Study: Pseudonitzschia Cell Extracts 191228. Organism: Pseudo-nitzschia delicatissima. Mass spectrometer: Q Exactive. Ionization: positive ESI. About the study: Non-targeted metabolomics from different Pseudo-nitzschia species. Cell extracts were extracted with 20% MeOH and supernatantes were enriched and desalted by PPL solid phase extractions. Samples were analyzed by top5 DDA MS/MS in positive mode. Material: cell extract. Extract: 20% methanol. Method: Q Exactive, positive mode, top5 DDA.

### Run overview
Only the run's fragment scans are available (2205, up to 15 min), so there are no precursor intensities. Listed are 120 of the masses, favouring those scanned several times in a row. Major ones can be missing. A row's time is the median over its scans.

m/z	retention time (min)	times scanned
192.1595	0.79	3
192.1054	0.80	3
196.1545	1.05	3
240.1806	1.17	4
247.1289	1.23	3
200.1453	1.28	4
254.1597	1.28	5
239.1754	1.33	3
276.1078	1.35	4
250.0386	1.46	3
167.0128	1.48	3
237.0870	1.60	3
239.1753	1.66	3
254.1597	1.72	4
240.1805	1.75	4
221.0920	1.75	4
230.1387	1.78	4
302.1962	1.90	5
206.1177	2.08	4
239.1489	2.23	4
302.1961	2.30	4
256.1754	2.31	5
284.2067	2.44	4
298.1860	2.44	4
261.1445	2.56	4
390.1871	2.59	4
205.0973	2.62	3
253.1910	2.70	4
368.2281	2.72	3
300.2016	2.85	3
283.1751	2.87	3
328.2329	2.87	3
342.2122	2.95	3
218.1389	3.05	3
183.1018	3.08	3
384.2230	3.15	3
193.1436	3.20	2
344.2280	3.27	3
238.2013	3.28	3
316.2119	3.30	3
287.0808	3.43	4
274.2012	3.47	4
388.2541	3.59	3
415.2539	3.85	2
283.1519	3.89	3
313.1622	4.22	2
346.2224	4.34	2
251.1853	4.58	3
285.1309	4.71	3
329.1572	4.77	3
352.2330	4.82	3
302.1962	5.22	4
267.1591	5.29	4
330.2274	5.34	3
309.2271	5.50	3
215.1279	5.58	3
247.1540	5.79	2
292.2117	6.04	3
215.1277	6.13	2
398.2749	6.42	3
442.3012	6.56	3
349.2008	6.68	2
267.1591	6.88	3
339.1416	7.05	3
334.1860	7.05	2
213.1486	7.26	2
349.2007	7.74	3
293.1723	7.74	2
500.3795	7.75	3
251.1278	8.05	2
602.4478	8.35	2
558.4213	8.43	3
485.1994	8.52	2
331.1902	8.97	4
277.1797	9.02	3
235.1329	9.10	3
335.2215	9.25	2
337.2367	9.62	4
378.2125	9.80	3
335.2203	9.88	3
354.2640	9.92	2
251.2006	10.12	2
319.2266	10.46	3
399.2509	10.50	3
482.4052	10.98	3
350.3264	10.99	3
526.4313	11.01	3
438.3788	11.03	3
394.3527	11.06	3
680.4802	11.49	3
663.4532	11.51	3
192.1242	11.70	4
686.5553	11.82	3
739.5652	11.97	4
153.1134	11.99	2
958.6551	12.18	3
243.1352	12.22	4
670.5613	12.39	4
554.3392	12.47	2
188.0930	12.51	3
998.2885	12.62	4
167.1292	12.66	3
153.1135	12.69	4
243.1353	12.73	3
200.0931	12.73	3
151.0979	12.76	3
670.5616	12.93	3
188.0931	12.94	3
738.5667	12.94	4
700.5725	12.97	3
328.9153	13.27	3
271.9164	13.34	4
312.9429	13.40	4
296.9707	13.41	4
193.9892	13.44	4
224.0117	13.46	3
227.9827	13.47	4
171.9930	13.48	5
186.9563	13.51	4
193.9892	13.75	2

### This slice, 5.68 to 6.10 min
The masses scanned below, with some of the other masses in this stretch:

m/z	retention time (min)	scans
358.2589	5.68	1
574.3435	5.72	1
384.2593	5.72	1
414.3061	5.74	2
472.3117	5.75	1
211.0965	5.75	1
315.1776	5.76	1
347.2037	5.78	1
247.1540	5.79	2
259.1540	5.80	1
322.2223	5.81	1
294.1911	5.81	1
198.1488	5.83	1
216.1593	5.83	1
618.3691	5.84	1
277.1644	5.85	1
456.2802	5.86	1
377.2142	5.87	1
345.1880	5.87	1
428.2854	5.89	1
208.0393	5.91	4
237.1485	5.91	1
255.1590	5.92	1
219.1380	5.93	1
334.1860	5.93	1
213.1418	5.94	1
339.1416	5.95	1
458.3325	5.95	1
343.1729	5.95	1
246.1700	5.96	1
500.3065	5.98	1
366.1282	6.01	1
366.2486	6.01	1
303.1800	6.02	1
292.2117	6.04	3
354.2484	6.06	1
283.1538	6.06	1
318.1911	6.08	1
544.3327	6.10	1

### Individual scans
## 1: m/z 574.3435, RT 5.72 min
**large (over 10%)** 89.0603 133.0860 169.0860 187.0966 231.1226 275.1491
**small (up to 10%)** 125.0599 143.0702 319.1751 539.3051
Likely formula C25H48O13 ([M+NH4]+, ion C25H52NO13+). Confidence 0.97.
Possible structures for C25H48O13 [M+NH4]+ (probability): O=C(O)CCCCCC(=O)OCCOCCOCCOCCOCCOCCOCCOCCOCCO (in silico) 19%; something else 81%
Peaks: m/z 89.0603 C4H9O2+; m/z 125.0599 C7H9O2+; m/z 133.0860 C6H13O3+; m/z 143.0702 C7H11O3+; m/z 169.0860 C9H13O3+; m/z 187.0966 C9H15O4+; m/z 231.1226 C11H19O5+; m/z 275.1491 C13H23O6+

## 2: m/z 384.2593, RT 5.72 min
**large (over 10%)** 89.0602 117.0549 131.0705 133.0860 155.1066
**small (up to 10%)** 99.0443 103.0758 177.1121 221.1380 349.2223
Likely formula C17H34O8 ([M+NH4]+, ion C17H38NO8+). Confidence 0.93.
Possible structures for C17H34O8 [M+NH4]+ (probability): CCCCOC(=O)CCOCCOCCOCCOCCOCCO 14%; something else 86%
Peaks: m/z 89.0602 C4H9O2+; m/z 99.0443 C5H7O2+; m/z 103.0758 C5H11O2+; m/z 117.0549 C5H9O3+; m/z 131.0705 C6H11O3+; m/z 133.0860 C6H13O3+; m/z 155.1066 C9H15O2+; m/z 177.1121 C8H17O4+; m/z 221.1380 C10H21O5+ (loss of C7H17NO3); m/z 349.2223 C17H33O7+ (loss of H2O + NH3)

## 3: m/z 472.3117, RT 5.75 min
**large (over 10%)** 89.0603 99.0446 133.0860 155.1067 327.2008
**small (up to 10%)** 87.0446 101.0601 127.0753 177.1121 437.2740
Likely formula C21H42O10 ([M+NH4]+, ion C21H46NO10+). Confidence 0.85.
Peaks: m/z 87.0446 C4H7O2+; m/z 89.0603 C4H9O2+; m/z 99.0446 C5H7O2+; m/z 101.0601 C5H9O2+; m/z 127.0753 C7H11O2+; m/z 133.0860 C6H13O3+; m/z 155.1067 C9H15O2+; m/z 177.1121 C8H17O4+

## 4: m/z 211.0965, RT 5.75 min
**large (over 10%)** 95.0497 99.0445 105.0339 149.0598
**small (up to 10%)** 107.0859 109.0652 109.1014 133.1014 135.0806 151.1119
[M+H]+ of C11H14O4; best candidate, uncertain: 2-(2-Hydroxyethoxy)ethyl benzoate, O=C(OCCOCCO)c1ccccc1. Confidence 0.56. Likely class: Benzene and substituted derivatives.
Possible structures for C11H14O4 [M+H]+ (probability): 2-(2-Hydroxyethoxy)ethyl benzoate, O=C(OCCOCCO)c1ccccc1 56%; something else 44%
Peaks: m/z 95.0497 C6H7O+ (loss of C5H8O3); m/z 99.0445 C5H7O2+ (loss of C6H8O2); m/z 105.0339 C7H5O+ (loss of C4H10O3); m/z 107.0859 C8H11+ (loss of C3H4O4); m/z 109.0652 C7H9O+ (loss of C4H6O3); m/z 109.1014 C8H13+ (loss of C3H2O4); m/z 133.1014 C10H13+ (loss of CH2O4); m/z 135.0806 C9H11O+ (loss of C2H4O3); m/z 149.0598 C9H9O2+ (loss of C2H6O2)

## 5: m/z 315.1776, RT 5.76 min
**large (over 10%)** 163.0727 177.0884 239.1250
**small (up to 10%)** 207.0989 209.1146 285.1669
No annotation.

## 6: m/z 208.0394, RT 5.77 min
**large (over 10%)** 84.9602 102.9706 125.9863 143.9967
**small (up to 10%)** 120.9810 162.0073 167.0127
Probably not a sample metabolite as such: calcium adduct ion, CaC7H10N3O2+. Confidence 0.80.

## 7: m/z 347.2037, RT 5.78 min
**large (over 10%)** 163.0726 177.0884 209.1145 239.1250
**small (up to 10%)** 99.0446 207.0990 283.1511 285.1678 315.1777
[M+H]+ of C13H26N6O5; best candidate, uncertain: COCNc1nc(N(COC)COC)nc(N(COC)COC)n1. Confidence 0.69. Likely class: Triazines.
Possible structures for C13H26N6O5 [M+H]+ (probability): COCNc1nc(N(COC)COC)nc(N(COC)COC)n1 69%; something else 31%
Peaks: m/z 207.0990 C7H15N2O5+ (loss of C6H12N4); m/z 209.1145 C7H17N2O5+ (loss of C6H10N4)

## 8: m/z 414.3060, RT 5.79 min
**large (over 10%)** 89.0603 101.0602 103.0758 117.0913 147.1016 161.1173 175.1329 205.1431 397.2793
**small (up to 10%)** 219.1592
Likely formula C19H40O8 ([M+NH4]+, ion C19H44NO8+). Confidence 0.91. Likely class: Organooxygen compounds.
Peaks: m/z 89.0603 C4H9O2+; m/z 101.0602 C5H9O2+; m/z 103.0758 C5H11O2+; m/z 117.0913 C6H13O2+; m/z 147.1016 C7H15O3+; m/z 161.1173 C8H17O3+; m/z 175.1329 C9H19O3+; m/z 205.1431 C10H21O4+; m/z 219.1592 C11H23O4+

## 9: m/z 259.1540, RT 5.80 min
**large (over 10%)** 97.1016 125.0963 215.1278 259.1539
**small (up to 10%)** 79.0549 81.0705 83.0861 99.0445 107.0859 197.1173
Composition C13H23O5+; not identified further. Confidence 0.91.
Peaks: m/z 79.0549 C6H7+ (loss of C7H16O5); m/z 81.0705 C6H9+ (loss of C7H14O5); m/z 83.0861 C6H11+ (loss of C7H12O5); m/z 97.1016 C7H13+ (loss of C6H10O5); m/z 99.0445 C5H7O2+ (loss of C8H16O3); m/z 107.0859 C8H11+ (loss of C5H12O5); m/z 125.0963 C8H13O+ (loss of C5H10O4); m/z 197.1173 C11H17O3+ (loss of C2H6O2); m/z 215.1278 C11H19O4+ (loss of C2H4O); m/z 259.1539 C13H23O5+ (precursor)

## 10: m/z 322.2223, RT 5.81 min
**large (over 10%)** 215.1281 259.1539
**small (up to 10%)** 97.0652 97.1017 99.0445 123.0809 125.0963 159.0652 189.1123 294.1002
Candidate ion formulas, none certain: C15H32NO6+, score 0.57. If right, neutral C15H28O6, [M+NH4]+. If C15H32NO6+: fragments: 259.1539 C13H23O5+, 189.1123 C9H17O4+, 159.0652 C7H11O4+, 125.0963 C8H13O+, 123.0809 C8H11O+, 99.0445 C5H7O2+, 97.1017 C7H13+, 97.0652 C6H9O+.

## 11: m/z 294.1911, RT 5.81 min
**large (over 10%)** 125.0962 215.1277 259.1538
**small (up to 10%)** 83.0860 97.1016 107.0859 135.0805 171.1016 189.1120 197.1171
Likely formula C13H24O6 ([M+NH4]+, ion C13H28NO6+). Confidence 1.00.
Possible structures for C13H24O6 [M+NH4]+ (probability): bis(2-hydroxyethyl) nonanedioate, O=C(CCCCCCCC(=O)OCCO)OCCO 43%; 9-[2-(2-hydroxyethoxy)ethoxy]-9-oxononanoic acid, O=C(O)CCCCCCCC(=O)OCCOCCO 18%; bis(2-hydroxyethyl) 2,2-di(propan-2-yl)propanedioate, CC(C)C(C(=O)OCCO)(C(=O)OCCO)C(C)C 7%; something else 32%
Peaks: m/z 97.1016 C7H13+ (loss of C6H15NO6); m/z 125.0962 C8H13O+; m/z 189.1120 C9H17O4+ (loss of C4H11NO2); m/z 215.1277 C11H19O4+; m/z 259.1538 C13H23O5+ (loss of H2O + NH3)

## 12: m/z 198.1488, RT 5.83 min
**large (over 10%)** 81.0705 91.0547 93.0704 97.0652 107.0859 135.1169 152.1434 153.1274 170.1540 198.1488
Composition C11H20NO2+; not identified further. Confidence 1.00.
Peaks: m/z 81.0705 C6H9+ (loss of C5H11NO2); m/z 91.0547 C7H7+; m/z 93.0704 C7H9+ (loss of C4H11NO2); m/z 97.0652 C6H9O+ (loss of C5H11NO); m/z 107.0859 C8H11+ (loss of C3H9NO2); m/z 135.1169 C10H15+ (loss of CH5NO2); m/z 152.1434 C10H18N+ (loss of CH2O2); m/z 153.1274 C10H17O+ (loss of CH3NO); m/z 170.1540 C10H20NO+ (loss of CO); m/z 198.1488 C11H20NO2+ (precursor)

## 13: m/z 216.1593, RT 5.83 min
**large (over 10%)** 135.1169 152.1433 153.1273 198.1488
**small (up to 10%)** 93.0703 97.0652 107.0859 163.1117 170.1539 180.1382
Likely formula C11H21NO3 ([M+H]+, ion C11H22NO3+). Confidence 1.00.
Possible structures for C11H21NO3 [M+H]+ (probability): 11-amino-11-oxoundecanoic acid, NC(=O)CCCCCCCCCC(=O)O (in silico) 19%; 11-amino-2-oxoundecanoic acid, NCCCCCCCCCC(=O)C(=O)O 3%; something else 78%
Peaks: m/z 93.0703 C7H9+; m/z 97.0652 C6H9O+ (loss of C5H13NO2); m/z 107.0859 C8H11+; m/z 135.1169 C10H15+; m/z 152.1433 C10H18N+ (loss of CH2O2 + H2O); m/z 153.1273 C10H17O+ (loss of CH5NO2); m/z 170.1539 C10H20NO+ (loss of CH2O2); m/z 180.1382 C11H18NO+ (loss of 2 H2O); m/z 198.1488 C11H20NO2+ (loss of H2O)

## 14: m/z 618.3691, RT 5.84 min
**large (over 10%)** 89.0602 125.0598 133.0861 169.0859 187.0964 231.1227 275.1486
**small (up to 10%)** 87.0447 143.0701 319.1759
Likely formula C27H52O14 ([M+NH4]+, ion C27H56NO14+). Confidence 0.96.
Possible structures for C27H52O14 [M+NH4]+ (probability): O=C(O)CCCCCC(=O)OCCOCCOCCOCCOCCOCCOCCOCCOCCOCCO (in silico) 16%; something else 84%
Peaks: m/z 87.0447 C4H7O2+; m/z 89.0602 C4H9O2+; m/z 125.0598 C7H9O2+; m/z 133.0861 C6H13O3+; m/z 143.0701 C7H11O3+; m/z 169.0859 C9H13O3+; m/z 187.0964 C9H15O4+; m/z 231.1227 C11H19O5+; m/z 275.1486 C13H23O6+; m/z 319.1759 C15H27O7+

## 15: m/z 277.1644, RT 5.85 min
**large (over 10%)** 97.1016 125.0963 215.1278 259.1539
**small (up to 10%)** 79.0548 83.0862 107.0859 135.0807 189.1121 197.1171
Comes out with scan 11, and together they fit one molecule, C13H24O6, as [M+NH4]+ there and [M+H]+ here. The ion is then C13H25O6+.
Possible structures for C13H24O6 [M+H]+ (probability): bis(2-hydroxyethyl) nonanedioate, O=C(CCCCCCCC(=O)OCCO)OCCO 48%; 9-[2-(2-hydroxyethoxy)ethoxy]-9-oxononanoic acid, O=C(O)CCCCCCCC(=O)OCCOCCO 10%; something else 42%
Peaks: m/z 83.0862 C6H11+ (loss of C7H14O6); m/z 97.1016 C7H13+ (loss of C6H12O6); m/z 107.0859 C8H11+; m/z 125.0963 C8H13O+ (loss of C5H12O5); m/z 189.1121 C9H17O4+ (loss of C4H8O2); m/z 215.1278 C11H19O4+ (loss of C2H6O2); m/z 259.1539 C13H23O5+ (loss of H2O)

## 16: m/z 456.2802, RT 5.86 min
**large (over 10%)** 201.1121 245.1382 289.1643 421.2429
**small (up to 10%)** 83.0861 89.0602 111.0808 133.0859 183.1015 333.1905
Likely formula C20H38O10 ([M+NH4]+, ion C20H42NO10+). Confidence 0.99.
Possible structures for C20H38O10 [M+NH4]+ (probability): O=C(O)CCCCCCC(=O)OCCOCCOCCOCCOCCOCCO (in silico) 18%; something else 82%
Peaks: m/z 83.0861 C6H11+; m/z 89.0602 C4H9O2+; m/z 183.1015 C10H15O3+; m/z 201.1121 C10H17O4+; m/z 245.1382 C12H21O5+

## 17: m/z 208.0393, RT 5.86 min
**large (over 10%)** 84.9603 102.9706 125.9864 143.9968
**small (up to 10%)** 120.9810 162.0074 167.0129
Probably not a sample metabolite as such: calcium adduct ion, CaC7H10N3O2+. Confidence 0.80.

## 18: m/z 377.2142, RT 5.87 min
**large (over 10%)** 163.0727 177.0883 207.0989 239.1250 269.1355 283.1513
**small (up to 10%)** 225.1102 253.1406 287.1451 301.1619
[M+H]+ of C14H28N6O6; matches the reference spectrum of COCN(CO)c1nc(N(COC)COC)nc(N(COC)COC)n1.
Peaks: m/z 239.1250 C8H19N2O6+ (loss of C6H10N4); m/z 253.1406 C9H21N2O6+ (loss of C5H8N4); m/z 283.1513 C11H19N6O3+; m/z 301.1619 C11H21N6O4+ (loss of C3H8O2)

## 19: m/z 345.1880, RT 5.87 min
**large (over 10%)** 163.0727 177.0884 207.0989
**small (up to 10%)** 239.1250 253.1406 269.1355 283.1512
No confident match or formula.

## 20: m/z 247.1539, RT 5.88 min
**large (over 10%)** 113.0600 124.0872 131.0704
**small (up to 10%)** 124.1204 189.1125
Likely formula C12H22O5 ([M+H]+, ion C12H23O5+). Confidence 0.80.
Peaks: m/z 113.0600 C6H9O2+ (loss of C6H14O3); m/z 131.0704 C6H11O3+ (loss of C6H12O2)

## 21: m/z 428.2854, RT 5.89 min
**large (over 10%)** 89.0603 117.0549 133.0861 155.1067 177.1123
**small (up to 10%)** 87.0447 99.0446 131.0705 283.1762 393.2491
Likely formula C19H38O9 ([M+NH4]+, ion C19H42NO9+). Confidence 0.94.
Peaks: m/z 87.0447 C4H7O2+; m/z 89.0603 C4H9O2+; m/z 99.0446 C5H7O2+; m/z 117.0549 C5H9O3+; m/z 131.0705 C6H11O3+; m/z 133.0861 C6H13O3+; m/z 155.1067 C9H15O2+; m/z 177.1123 C8H17O4+; m/z 283.1762 C12H27O7+ (loss of C7H15NO2); m/z 393.2491 C19H37O8+ (loss of H2O + NH3)

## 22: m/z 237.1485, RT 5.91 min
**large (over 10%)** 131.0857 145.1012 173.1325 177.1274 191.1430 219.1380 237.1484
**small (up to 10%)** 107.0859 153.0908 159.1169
Composition C14H21O3+; not identified further. Confidence 1.00.
Peaks: m/z 107.0859 C8H11+ (loss of C6H10O3); m/z 131.0857 C10H11+ (loss of C4H10O3); m/z 145.1012 C11H13+ (loss of C3H8O3); m/z 153.0908 C9H13O2+ (loss of C5H8O); m/z 159.1169 C12H15+ (loss of C2H6O3); m/z 173.1325 C13H17+ (loss of CH2O2 + H2O); m/z 177.1274 C12H17O+ (loss of C2H4O2); m/z 191.1430 C13H19O+ (loss of CH2O2); m/z 219.1380 C14H19O2+ (loss of H2O); m/z 237.1484 C14H21O3+ (precursor)

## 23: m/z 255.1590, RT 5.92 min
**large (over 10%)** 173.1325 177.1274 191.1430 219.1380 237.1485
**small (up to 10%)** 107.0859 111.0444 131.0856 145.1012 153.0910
Likely formula C14H22O4 ([M+H]+, ion C14H23O4+). Confidence 0.96.
Peaks: m/z 131.0856 C10H11+; m/z 145.1012 C11H13+; m/z 153.0910 C9H13O2+ (loss of C5H10O2); m/z 173.1325 C13H17+; m/z 177.1274 C12H17O+ (loss of C2H6O3); m/z 191.1430 C13H19O+ (loss of CH2O2 + H2O); m/z 219.1380 C14H19O2+ (loss of 2 H2O); m/z 237.1485 C14H21O3+ (loss of H2O)

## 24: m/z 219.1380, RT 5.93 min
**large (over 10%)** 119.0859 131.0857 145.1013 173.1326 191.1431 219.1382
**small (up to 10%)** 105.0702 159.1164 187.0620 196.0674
Appears at about the same time as scan 23, and the two masses fit one molecule, C14H22O4, as [M+H]+ there and [M+H-2H2O]+ here. So this ion is probably C14H19O2+.
Peaks: m/z 105.0702 C8H9+ (loss of C6H10O2); m/z 119.0859 C9H11+ (loss of C5H8O2); m/z 131.0857 C10H11+ (loss of C4H8O2); m/z 145.1013 C11H13+ (loss of C3H6O2); m/z 159.1164 C12H15+ (loss of C2H4O2); m/z 173.1326 C13H17+ (loss of CH2O2); m/z 191.1431 C13H19O+ (loss of CO); m/z 219.1382 C14H19O2+ (precursor)

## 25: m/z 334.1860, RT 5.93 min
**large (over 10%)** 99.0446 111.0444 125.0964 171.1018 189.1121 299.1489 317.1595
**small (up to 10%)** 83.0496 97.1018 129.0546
Likely formula C15H24O7 ([M+NH4]+, ion C15H28NO7+). Confidence 0.97.
Possible structures for C15H24O7 [M+NH4]+ (probability): O=C(O)CCCCCCCC(=O)OC1COC2C(O)COC12 (in silico) 13%; something else 87%
Peaks: m/z 83.0496 C5H7O+; m/z 97.1018 C7H13+; m/z 99.0446 C5H7O2+; m/z 111.0444 C6H7O2+; m/z 125.0964 C8H13O+; m/z 129.0546 C6H9O3+; m/z 171.1018 C9H15O3+ (loss of C6H13NO4); m/z 189.1121 C9H17O4+ (loss of C6H11NO3); m/z 299.1489 C15H23O6+ (loss of H2O + NH3); m/z 317.1595 C15H25O7+ (loss of NH3)

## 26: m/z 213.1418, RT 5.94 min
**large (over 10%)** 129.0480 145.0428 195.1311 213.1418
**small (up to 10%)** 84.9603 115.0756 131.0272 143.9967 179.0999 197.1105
Losses from the precursor: H2O to 195.1311.

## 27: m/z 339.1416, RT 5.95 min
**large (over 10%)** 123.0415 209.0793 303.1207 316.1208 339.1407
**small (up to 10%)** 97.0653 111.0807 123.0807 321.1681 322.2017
Comes out with scan 25, and the two masses fit one molecule, C15H24O7, as [M+NH4]+ there and [M+Na]+ here. The ion is then C15H24NaO7+.
Peaks: m/z 97.0653 C6H9O+; m/z 111.0807 C7H11O+; m/z 123.0415 C5H8NaO2+; m/z 123.0807 C8H11O+; m/z 209.0793 C9H14NaO4+ (loss of C6H10O3); m/z 339.1407 C15H24NaO7+ (precursor)

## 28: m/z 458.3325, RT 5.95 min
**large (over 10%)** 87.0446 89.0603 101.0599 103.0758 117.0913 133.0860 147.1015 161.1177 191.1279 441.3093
Likely formula C21H44O9 ([M+NH4]+, ion C21H48NO9+). Confidence 0.90. Likely class: Organooxygen compounds.
Peaks: m/z 87.0446 C4H7O2+; m/z 89.0603 C4H9O2+; m/z 101.0599 C5H9O2+; m/z 103.0758 C5H11O2+; m/z 117.0913 C6H13O2+; m/z 133.0860 C6H13O3+; m/z 147.1015 C7H15O3+; m/z 161.1177 C8H17O3+; m/z 191.1279 C9H19O4+

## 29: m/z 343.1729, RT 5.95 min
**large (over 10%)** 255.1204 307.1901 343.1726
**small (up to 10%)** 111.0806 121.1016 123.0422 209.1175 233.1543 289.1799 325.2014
Composition C15H28NaO7+; not identified further. Another ion of the same compound would help confirm this. Confidence 0.90.
Peaks: m/z 111.0806 C7H11O+; m/z 121.1016 C9H13+; m/z 123.0422 C5H8NaO2+; m/z 209.1175 C12H17O3+; m/z 255.1204 C11H20NaO5+ (loss of C4H8O2); m/z 343.1726 C15H28NaO7+ (precursor)

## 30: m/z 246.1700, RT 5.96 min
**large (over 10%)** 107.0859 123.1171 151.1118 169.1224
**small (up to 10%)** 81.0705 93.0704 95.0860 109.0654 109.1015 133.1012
Composition C12H24NO4+; not identified further. Confidence 1.00. Likely class: Prenol lipids.
Peaks: m/z 81.0705 C6H9+ (loss of C6H15NO4); m/z 93.0704 C7H9+; m/z 107.0859 C8H11+; m/z 109.1015 C8H13+ (loss of C4H11NO4); m/z 123.1171 C9H15+ (loss of C3H9NO4); m/z 133.1012 C10H13+; m/z 151.1118 C10H15O+; m/z 169.1224 C10H17O2+ (loss of C2H7NO2)

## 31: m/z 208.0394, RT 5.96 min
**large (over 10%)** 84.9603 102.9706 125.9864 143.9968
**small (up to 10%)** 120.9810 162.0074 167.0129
Probably not a sample metabolite as such: calcium adduct ion, CaC7H10N3O2+. Confidence 0.80.

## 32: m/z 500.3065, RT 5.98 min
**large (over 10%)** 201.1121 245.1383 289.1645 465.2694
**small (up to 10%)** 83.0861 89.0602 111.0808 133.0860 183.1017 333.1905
Likely formula C22H42O11 ([M+NH4]+, ion C22H46NO11+). Confidence 0.97.
Peaks: m/z 83.0861 C6H11+; m/z 89.0602 C4H9O2+; m/z 133.0860 C6H13O3+; m/z 183.1017 C10H15O3+; m/z 201.1121 C10H17O4+; m/z 245.1383 C12H21O5+; m/z 465.2694 C22H41O10+ (loss of H2O + NH3)

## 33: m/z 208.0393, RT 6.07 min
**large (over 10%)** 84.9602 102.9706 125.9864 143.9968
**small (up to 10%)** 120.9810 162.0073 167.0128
Probably not a sample metabolite as such: calcium adduct ion, CaC7H10N3O2+. Confidence 0.80.

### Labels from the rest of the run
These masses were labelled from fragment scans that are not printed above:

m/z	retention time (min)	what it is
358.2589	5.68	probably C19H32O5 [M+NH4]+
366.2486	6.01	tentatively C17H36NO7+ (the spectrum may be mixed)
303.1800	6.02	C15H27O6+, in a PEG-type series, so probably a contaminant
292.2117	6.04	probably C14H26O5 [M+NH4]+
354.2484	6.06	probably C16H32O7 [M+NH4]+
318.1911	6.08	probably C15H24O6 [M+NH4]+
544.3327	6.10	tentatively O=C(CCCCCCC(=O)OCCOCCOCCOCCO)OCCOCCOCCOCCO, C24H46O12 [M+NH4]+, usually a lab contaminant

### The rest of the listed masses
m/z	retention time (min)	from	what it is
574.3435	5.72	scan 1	probably C25H48O13 [M+NH4]+, in a PEG-type series, so probably a contaminant
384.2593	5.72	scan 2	probably C17H34O8 [M+NH4]+
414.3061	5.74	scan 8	probably C19H40O8 [M+NH4]+
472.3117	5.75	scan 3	probably C21H42O10 [M+NH4]+
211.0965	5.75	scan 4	tentatively 2-(2-Hydroxyethoxy)ethyl benzoate, C11H14O4 [M+H]+, usually a lab contaminant
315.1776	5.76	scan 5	unlabelled
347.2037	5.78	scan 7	tentatively COCNc1nc(N(COC)COC)nc(N(COC)COC)n1, C13H26N6O5 [M+H]+, usually a lab contaminant
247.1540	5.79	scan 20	probably C12H22O5 [M+H]+
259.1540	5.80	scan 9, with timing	probably [M+H-H2O]+ of the molecule that gives 277.1644 (C13H24O6)
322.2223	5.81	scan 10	unlabelled
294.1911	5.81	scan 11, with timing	probably [M+NH4]+ of the molecule that gives 277.1644 (C13H24O6)
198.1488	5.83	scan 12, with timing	probably [M+H-H2O]+ of the molecule that gives 216.1593 (C11H21NO3)
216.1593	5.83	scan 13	probably C11H21NO3 [M+H]+
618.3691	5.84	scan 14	probably C27H52O14 [M+NH4]+, in a PEG-type series, so probably a contaminant
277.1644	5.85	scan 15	probably C13H24O6 [M+H]+
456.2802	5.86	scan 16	probably C20H38O10 [M+NH4]+, in a PEG-type series, so probably a contaminant
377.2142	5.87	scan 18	putatively COCN(CO)c1nc(N(COC)COC)nc(N(COC)COC)n1, C14H28N6O6 [M+H]+, usually a lab contaminant
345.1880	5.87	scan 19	unlabelled
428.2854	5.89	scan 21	probably C19H38O9 [M+NH4]+
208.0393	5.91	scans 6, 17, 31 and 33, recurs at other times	probably a calcium adduct ion (perhaps background, or a peak's tail)
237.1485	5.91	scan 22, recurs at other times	C14H21O3+ (perhaps background, or a peak's tail)
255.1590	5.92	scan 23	probably C14H22O4 [M+H]+
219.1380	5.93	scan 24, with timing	probably [M+H-2H2O]+ of the molecule that gives 255.1590 (C14H22O4)
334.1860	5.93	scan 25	probably C15H24O7 [M+NH4]+
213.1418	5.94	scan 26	unlabelled
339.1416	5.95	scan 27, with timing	probably [M+Na]+ of the molecule that gives 334.1860 (C15H24O7)
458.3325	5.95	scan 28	probably C21H44O9 [M+NH4]+
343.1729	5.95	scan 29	probably C15H28NaO7+
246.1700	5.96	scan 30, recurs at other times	C12H24NO4+ (perhaps background, or a peak's tail)
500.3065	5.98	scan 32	probably C22H42O11 [M+NH4]+, in a PEG-type series, so probably a contaminant
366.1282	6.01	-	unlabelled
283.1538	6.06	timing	probably [M+H-H2O]+ of the molecule that gives 318.1911 (C15H24O6)

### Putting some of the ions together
- At 5.83 min, 2 masses probably come from one molecule, C11H21NO3: 216.1593 [M+H]+ and 198.1488 [M+H-H2O]+.
- At 5.85 min, 3 masses probably come from one molecule, C13H24O6: 277.1644 [M+H]+, 294.1911 [M+NH4]+ and 259.1540 [M+H-H2O]+.
- At 5.92 min, 2 masses probably come from one molecule, C14H22O4: 255.1590 [M+H]+ and 219.1380 [M+H-2H2O]+.
- At 5.93 min, 2 masses probably come from one molecule, C15H24O7: 334.1860 [M+NH4]+ and 339.1416 [M+Na]+.
- At 6.08 min, 2 masses probably come from one molecule, C15H24O6: 318.1911 [M+NH4]+ and 283.1538 [M+H-H2O]+.